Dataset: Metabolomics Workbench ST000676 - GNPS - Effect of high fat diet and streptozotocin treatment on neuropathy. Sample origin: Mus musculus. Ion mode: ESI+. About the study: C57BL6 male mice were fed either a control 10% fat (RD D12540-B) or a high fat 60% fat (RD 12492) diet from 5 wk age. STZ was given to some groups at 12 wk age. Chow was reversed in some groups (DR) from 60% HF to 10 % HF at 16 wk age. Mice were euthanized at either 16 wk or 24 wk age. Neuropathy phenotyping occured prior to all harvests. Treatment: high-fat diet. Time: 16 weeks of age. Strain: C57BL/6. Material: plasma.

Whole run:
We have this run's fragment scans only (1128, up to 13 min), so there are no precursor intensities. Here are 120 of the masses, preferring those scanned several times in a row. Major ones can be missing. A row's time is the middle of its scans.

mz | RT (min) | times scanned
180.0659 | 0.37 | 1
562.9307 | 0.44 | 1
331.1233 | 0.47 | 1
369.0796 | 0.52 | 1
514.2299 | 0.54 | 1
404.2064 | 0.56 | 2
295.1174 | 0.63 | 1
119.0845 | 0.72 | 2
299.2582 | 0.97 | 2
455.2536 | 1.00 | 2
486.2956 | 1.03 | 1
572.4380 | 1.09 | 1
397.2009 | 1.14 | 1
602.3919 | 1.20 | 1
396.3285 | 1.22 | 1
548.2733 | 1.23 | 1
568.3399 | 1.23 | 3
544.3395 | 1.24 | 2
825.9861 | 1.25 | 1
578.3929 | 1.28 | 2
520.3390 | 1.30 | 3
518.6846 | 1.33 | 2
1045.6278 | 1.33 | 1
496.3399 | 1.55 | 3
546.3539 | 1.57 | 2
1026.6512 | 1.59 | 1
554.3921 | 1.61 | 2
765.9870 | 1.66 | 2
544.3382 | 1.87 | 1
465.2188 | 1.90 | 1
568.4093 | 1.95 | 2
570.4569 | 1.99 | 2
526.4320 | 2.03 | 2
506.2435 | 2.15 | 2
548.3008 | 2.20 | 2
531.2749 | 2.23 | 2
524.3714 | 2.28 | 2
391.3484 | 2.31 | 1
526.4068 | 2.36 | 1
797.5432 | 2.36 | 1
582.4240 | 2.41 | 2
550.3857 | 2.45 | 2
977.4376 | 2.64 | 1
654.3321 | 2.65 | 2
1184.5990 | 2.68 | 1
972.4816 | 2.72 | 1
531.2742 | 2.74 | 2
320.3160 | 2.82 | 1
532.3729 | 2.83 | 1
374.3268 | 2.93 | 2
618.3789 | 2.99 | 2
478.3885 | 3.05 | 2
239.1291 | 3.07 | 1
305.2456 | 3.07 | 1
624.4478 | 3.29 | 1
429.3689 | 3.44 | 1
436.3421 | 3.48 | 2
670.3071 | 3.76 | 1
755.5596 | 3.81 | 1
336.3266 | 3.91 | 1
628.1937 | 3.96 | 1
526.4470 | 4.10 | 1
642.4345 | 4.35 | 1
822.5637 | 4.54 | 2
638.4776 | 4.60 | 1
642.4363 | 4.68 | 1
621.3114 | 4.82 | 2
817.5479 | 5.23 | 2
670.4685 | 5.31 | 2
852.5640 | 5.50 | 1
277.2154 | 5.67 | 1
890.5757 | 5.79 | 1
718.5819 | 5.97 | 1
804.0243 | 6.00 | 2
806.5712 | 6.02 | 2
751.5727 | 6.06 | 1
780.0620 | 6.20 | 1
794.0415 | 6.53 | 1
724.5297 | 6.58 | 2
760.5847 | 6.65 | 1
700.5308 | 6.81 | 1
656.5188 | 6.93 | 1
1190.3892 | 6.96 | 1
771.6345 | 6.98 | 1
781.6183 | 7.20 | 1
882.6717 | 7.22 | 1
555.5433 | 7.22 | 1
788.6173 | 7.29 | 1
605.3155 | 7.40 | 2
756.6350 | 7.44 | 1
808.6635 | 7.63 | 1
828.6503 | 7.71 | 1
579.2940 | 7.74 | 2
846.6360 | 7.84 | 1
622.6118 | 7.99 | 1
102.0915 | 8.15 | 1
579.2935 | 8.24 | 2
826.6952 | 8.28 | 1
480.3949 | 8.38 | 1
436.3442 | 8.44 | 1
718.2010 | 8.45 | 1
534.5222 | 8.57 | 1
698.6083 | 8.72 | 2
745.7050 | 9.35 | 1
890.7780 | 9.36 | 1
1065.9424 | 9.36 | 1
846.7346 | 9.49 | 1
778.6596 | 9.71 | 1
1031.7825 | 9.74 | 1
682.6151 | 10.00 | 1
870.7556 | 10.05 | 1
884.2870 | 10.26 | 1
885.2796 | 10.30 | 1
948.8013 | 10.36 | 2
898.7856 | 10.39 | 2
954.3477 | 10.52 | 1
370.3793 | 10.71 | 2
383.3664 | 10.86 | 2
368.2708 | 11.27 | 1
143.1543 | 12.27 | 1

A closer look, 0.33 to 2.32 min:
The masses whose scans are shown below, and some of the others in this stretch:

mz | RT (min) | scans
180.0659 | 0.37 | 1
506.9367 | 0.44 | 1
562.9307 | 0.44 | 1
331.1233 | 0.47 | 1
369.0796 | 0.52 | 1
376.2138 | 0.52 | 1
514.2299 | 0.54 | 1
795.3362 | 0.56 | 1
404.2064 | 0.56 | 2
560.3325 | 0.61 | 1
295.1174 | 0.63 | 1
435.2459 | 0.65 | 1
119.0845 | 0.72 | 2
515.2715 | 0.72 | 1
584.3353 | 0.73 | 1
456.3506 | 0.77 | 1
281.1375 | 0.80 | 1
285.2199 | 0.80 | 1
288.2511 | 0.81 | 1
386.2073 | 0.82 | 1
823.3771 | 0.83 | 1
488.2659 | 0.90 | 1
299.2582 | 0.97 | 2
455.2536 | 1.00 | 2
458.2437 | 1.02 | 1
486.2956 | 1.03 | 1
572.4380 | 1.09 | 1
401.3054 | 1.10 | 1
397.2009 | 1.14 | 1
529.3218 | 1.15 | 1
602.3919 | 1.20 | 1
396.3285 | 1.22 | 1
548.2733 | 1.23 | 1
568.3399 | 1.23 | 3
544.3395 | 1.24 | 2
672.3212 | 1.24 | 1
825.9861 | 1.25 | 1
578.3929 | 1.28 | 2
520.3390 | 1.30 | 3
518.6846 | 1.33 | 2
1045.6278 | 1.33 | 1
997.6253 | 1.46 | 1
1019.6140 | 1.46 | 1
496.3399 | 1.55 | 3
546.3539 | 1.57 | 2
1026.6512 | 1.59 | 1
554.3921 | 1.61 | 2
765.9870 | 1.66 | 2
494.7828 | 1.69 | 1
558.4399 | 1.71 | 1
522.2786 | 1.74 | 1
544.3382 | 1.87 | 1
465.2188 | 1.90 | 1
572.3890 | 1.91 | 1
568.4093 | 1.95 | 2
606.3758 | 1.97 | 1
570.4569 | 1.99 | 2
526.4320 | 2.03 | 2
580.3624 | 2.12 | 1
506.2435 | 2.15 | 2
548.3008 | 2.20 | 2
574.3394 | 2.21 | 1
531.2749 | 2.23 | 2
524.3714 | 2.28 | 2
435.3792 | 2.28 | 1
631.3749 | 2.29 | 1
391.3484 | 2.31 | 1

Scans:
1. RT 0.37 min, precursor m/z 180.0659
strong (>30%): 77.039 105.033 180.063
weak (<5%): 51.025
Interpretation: Ion formula C9H10NO3+; adduct and structure open.
Peaks: m/z 105.033 C7H5O+ loss of C2H5NO2; m/z 77.039 C6H5+

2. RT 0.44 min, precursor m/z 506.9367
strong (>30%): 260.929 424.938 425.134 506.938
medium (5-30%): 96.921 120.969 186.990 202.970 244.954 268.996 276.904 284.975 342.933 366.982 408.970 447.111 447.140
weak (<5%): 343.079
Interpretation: Reads as inorganic or metal-containing ion.

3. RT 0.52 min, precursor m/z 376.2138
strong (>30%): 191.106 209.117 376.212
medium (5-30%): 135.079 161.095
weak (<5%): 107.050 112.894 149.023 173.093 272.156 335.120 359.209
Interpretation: [M+NH4]+, C21H26O5, CC(C)(c1ccc(OCC(O)CO)cc1)c1ccc(OCC2CO2)cc1, Bisphenol A (2,3-dihydroxypropyl) glycidyl ether [level 2].
Peaks: m/z 376.212 C21H30NO5+ (precursor); m/z 209.117 C12H17O3+; m/z 191.106 C12H15O2+

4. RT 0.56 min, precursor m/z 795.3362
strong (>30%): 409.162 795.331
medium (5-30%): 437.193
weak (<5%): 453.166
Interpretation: Ion formula C44H52NaO12+; adduct and structure open.
Peaks: m/z 795.331 C44H52NaO12+ (precursor); m/z 453.166 C27H26NaO5+

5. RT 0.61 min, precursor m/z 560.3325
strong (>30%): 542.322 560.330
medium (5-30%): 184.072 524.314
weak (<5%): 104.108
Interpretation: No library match. Candidate ion formulas, none certain: C28H51NO8P+, score 0.61; C30H46N3O7+, score 0.36. If right, neutral C28H50NO8P, [M+H]+. If C28H51NO8P+: assigned product ions: 542.322 C28H49NO7P+, 524.314 C28H47NO6P+, 184.072 C5H15NO4P+. Neutral losses: H2O to 542.322.

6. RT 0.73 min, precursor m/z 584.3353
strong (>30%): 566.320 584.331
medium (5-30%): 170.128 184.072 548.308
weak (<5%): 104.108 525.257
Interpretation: Tentatively the lipid LPC 22:6;O (C30H50NO8P, [M+H]+).
Peaks: m/z 584.331 C30H51NO8P+ (precursor); m/z 566.320 C30H49NO7P+ loss of H2O; m/z 184.072 C5H15NO4P+; m/z 104.108 C5H14NO+

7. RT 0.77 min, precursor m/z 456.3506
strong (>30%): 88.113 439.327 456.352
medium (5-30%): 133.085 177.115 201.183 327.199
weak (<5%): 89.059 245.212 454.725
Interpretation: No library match. No formula scored well. Small ions: 89.059 C4H9O2+, 88.113 C5H14N+.

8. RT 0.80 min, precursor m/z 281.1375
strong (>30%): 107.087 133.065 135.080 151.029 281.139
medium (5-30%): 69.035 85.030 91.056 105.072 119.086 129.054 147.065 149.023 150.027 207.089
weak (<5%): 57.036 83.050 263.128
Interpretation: Ion formula C15H21O5+; adduct and structure open.
Peaks: m/z 281.139 C15H21O5+ (precursor); m/z 263.128 C15H19O4+ loss of H2O; m/z 149.023 C8H5O3+; m/z 147.065 C6H11O4+; m/z 135.080 C9H11O+; m/z 133.065 C9H9O+; m/z 129.054 C6H9O3+; m/z 119.086 C9H11+; m/z 83.050 C5H7O+

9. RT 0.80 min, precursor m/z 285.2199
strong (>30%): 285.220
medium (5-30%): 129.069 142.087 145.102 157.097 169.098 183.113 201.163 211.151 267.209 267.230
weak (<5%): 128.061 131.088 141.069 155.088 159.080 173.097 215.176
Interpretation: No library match. No formula scored well. Neutral losses: H2O to 267.209. Small ions: 145.102 C11H13+, 142.087 C7H12NO2+, 129.069 C10H9+.

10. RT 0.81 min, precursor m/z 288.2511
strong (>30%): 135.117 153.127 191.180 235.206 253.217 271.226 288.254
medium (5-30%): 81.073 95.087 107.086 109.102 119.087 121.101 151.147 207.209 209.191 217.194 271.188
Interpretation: Ion formula C16H34NO3+; adduct and structure open.
Peaks: m/z 288.254 C16H34NO3+ (precursor); m/z 271.226 C16H31O3+ loss of NH3; m/z 253.217 C16H29O2+ loss of H2O + NH3; m/z 235.206 C16H27O+ loss of 2 H2O + NH3; m/z 217.194 C16H25+; m/z 209.191 C14H25O+; m/z 191.180 C14H23+; m/z 153.127 C10H17O+; m/z 151.147 C11H19+; m/z 135.117 C10H15+; m/z 121.101 C9H13+; m/z 107.086 C8H11+

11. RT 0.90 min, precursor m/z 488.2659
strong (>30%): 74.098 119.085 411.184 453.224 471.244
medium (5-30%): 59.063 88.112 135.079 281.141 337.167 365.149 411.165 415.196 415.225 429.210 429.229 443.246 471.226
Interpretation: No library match. No formula scored well. Small ions: 119.085 C9H11+, 88.112 C5H14N+.

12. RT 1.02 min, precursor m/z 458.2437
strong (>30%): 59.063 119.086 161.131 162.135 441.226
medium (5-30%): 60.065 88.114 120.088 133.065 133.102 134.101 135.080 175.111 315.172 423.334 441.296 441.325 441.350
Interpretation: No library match. No formula scored well. Small ions: 133.102 C10H13+, 119.086 C9H11+.

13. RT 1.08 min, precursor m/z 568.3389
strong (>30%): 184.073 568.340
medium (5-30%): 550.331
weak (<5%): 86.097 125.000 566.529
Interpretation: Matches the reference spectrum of LPC 22:6: C30H50NO7P, ion [M+H]+. Compound class: lysophosphatidylcholine.
Peaks: m/z 568.340 C30H51NO7P+ (precursor); m/z 550.331 C30H49NO6P+ loss of H2O; m/z 184.073 C5H15NO4P+; m/z 125.000 C2H6O4P+; m/z 86.097 C5H12N+

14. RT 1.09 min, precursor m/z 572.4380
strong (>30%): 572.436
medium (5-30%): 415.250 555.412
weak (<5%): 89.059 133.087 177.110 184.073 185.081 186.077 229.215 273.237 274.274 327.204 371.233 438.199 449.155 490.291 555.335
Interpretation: Ion formula C28H62NO10+; adduct and structure open. Class: Organooxygen compounds.
Peaks: m/z 572.436 C28H62NO10+ (precursor); m/z 555.412 C28H59O10+ loss of NH3; m/z 274.274 C16H36NO2+; m/z 229.215 C14H29O2+; m/z 186.077 C8H12NO4+; m/z 185.081 C9H13O4+; m/z 133.087 C6H13O3+; m/z 89.059 C4H9O2+

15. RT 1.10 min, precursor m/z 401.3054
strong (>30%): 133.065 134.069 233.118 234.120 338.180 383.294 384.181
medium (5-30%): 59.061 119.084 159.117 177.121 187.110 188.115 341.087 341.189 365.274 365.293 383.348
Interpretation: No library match. No formula scored well. Neutral losses: H2O to 383.294. Small ions: 159.117 C12H15+, 59.061 C2H7N2+.

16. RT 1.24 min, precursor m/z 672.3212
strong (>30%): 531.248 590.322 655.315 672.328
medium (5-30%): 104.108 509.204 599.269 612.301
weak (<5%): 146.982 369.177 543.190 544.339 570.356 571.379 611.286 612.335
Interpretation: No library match. No formula scored well. Neutral losses: C2H4O2 to 612.301. Small ions: 104.108 C5H14NO+.

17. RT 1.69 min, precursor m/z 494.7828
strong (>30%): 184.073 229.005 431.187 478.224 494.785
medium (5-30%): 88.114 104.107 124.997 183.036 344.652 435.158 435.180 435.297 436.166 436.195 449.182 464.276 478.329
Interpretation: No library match. No formula scored well. Small ions: 104.107 C5H14NO+. Possible markers: 104.107 (choline).

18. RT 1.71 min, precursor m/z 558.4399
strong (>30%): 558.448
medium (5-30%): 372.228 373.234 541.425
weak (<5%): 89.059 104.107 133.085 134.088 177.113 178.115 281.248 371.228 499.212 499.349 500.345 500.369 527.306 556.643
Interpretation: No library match. No formula scored well. Small ions: 104.107 C5H14NO+, 89.059 C4H9O2+.

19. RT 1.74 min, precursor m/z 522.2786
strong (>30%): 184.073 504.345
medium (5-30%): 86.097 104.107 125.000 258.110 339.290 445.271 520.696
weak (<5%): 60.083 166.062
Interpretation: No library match. No formula scored well. Small ions: 104.107 C5H14NO+, 86.097 C5H12N+. Possible markers: 104.107 (choline).

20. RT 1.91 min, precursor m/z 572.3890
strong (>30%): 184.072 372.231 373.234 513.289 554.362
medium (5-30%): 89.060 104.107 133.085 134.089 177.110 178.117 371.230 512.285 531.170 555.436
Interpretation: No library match. No formula scored well. Small ions: 104.107 C5H14NO+, 89.060 C4H9O2+. Possible markers: 104.107 (choline).

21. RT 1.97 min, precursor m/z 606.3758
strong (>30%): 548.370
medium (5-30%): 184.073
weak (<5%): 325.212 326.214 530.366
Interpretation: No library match. Candidate ion formulas, none certain: C30H57NO9P+, score 0.32.

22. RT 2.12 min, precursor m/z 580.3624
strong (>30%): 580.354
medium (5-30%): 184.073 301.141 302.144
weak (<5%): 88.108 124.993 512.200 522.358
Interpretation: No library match. Candidate ion formulas, none certain: C28H55NO9P+, score 0.35.

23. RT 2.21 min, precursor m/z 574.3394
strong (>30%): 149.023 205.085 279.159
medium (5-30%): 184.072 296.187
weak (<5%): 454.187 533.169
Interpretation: Best ion formula, uncertain: C32H48NO8+. This ion alone may not settle the call.
Peaks: m/z 296.187 C16H26NO4+; m/z 279.159 C16H23O4+; m/z 205.085 C12H13O3+; m/z 149.023 C8H5O3+

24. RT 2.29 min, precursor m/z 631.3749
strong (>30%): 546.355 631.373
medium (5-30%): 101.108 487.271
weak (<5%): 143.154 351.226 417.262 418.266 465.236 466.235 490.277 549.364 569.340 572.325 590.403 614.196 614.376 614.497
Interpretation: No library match. No formula scored well. Small ions: 143.154 C8H19N2+, 101.108 C5H13N2+.

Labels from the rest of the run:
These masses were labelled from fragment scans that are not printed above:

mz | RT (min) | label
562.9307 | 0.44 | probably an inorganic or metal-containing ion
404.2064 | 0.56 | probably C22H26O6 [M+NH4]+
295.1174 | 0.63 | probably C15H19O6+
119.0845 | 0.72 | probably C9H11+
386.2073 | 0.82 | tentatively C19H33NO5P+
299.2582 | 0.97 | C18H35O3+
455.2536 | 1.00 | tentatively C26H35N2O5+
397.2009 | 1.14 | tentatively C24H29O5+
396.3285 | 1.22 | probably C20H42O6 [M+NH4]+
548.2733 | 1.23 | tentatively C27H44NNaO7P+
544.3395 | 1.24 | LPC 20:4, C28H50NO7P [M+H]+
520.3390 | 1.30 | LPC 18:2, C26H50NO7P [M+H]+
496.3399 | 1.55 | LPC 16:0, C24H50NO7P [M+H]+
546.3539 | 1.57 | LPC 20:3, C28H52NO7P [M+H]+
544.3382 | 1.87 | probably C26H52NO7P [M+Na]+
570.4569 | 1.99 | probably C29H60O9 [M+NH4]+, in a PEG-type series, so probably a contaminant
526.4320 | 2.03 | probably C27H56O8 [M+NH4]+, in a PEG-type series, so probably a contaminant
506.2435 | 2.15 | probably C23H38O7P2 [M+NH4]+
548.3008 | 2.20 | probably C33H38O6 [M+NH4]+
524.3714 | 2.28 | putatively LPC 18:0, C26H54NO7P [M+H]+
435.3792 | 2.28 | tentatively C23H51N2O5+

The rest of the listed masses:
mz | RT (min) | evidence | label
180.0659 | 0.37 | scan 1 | C9H10NO3+
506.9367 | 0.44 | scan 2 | probably an inorganic or metal-containing ion
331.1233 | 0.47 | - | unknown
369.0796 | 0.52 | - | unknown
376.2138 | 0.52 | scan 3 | putatively Bisphenol A (2,3-dihydroxypropyl) glycidyl ether, C21H26O5 [M+NH4]+, usually a lab contaminant
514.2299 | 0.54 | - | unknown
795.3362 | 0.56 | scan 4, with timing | probably [2M+Na]+ of the molecule that gives 404.2064 (C22H26O6)
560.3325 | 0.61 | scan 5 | unknown
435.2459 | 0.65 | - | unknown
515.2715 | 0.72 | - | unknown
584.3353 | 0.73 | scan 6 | tentatively LPC 22:6;O, C30H50NO8P [M+H]+
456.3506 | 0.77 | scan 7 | unknown
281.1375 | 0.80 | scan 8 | C15H21O5+
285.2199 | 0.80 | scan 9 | unknown
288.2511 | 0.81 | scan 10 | C16H34NO3+
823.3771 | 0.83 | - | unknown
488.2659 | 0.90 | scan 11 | unknown
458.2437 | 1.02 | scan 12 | unknown
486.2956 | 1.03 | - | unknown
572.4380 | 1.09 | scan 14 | C28H62NO10+
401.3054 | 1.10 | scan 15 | unknown
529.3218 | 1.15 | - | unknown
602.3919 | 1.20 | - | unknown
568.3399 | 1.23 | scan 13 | putatively LPC 22:6, C30H50NO7P [M+H]+
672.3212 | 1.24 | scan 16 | unknown
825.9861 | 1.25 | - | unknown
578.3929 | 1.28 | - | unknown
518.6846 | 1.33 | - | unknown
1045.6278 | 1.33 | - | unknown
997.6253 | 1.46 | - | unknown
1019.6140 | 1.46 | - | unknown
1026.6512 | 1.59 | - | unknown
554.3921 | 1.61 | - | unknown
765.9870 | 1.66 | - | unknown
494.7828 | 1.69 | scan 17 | unknown
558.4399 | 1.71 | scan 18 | unknown
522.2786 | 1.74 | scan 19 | unknown
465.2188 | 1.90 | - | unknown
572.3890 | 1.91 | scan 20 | unknown
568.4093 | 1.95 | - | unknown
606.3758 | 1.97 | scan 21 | unknown
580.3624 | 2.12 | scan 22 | unknown
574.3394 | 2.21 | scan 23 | tentatively C32H48NO8+
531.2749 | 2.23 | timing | probably [M+H]+ of the molecule that gives 548.3008 (C33H38O6)
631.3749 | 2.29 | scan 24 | unknown
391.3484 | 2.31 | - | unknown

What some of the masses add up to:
- At 0.56 min, 2 masses probably come from one molecule, C22H26O6: 404.2064 [M+NH4]+ and 795.3362 [2M+Na]+.
- At 2.20 min, 2 masses probably come from one molecule, C33H38O6: 548.3008 [M+NH4]+ and 531.2749 [M+H]+.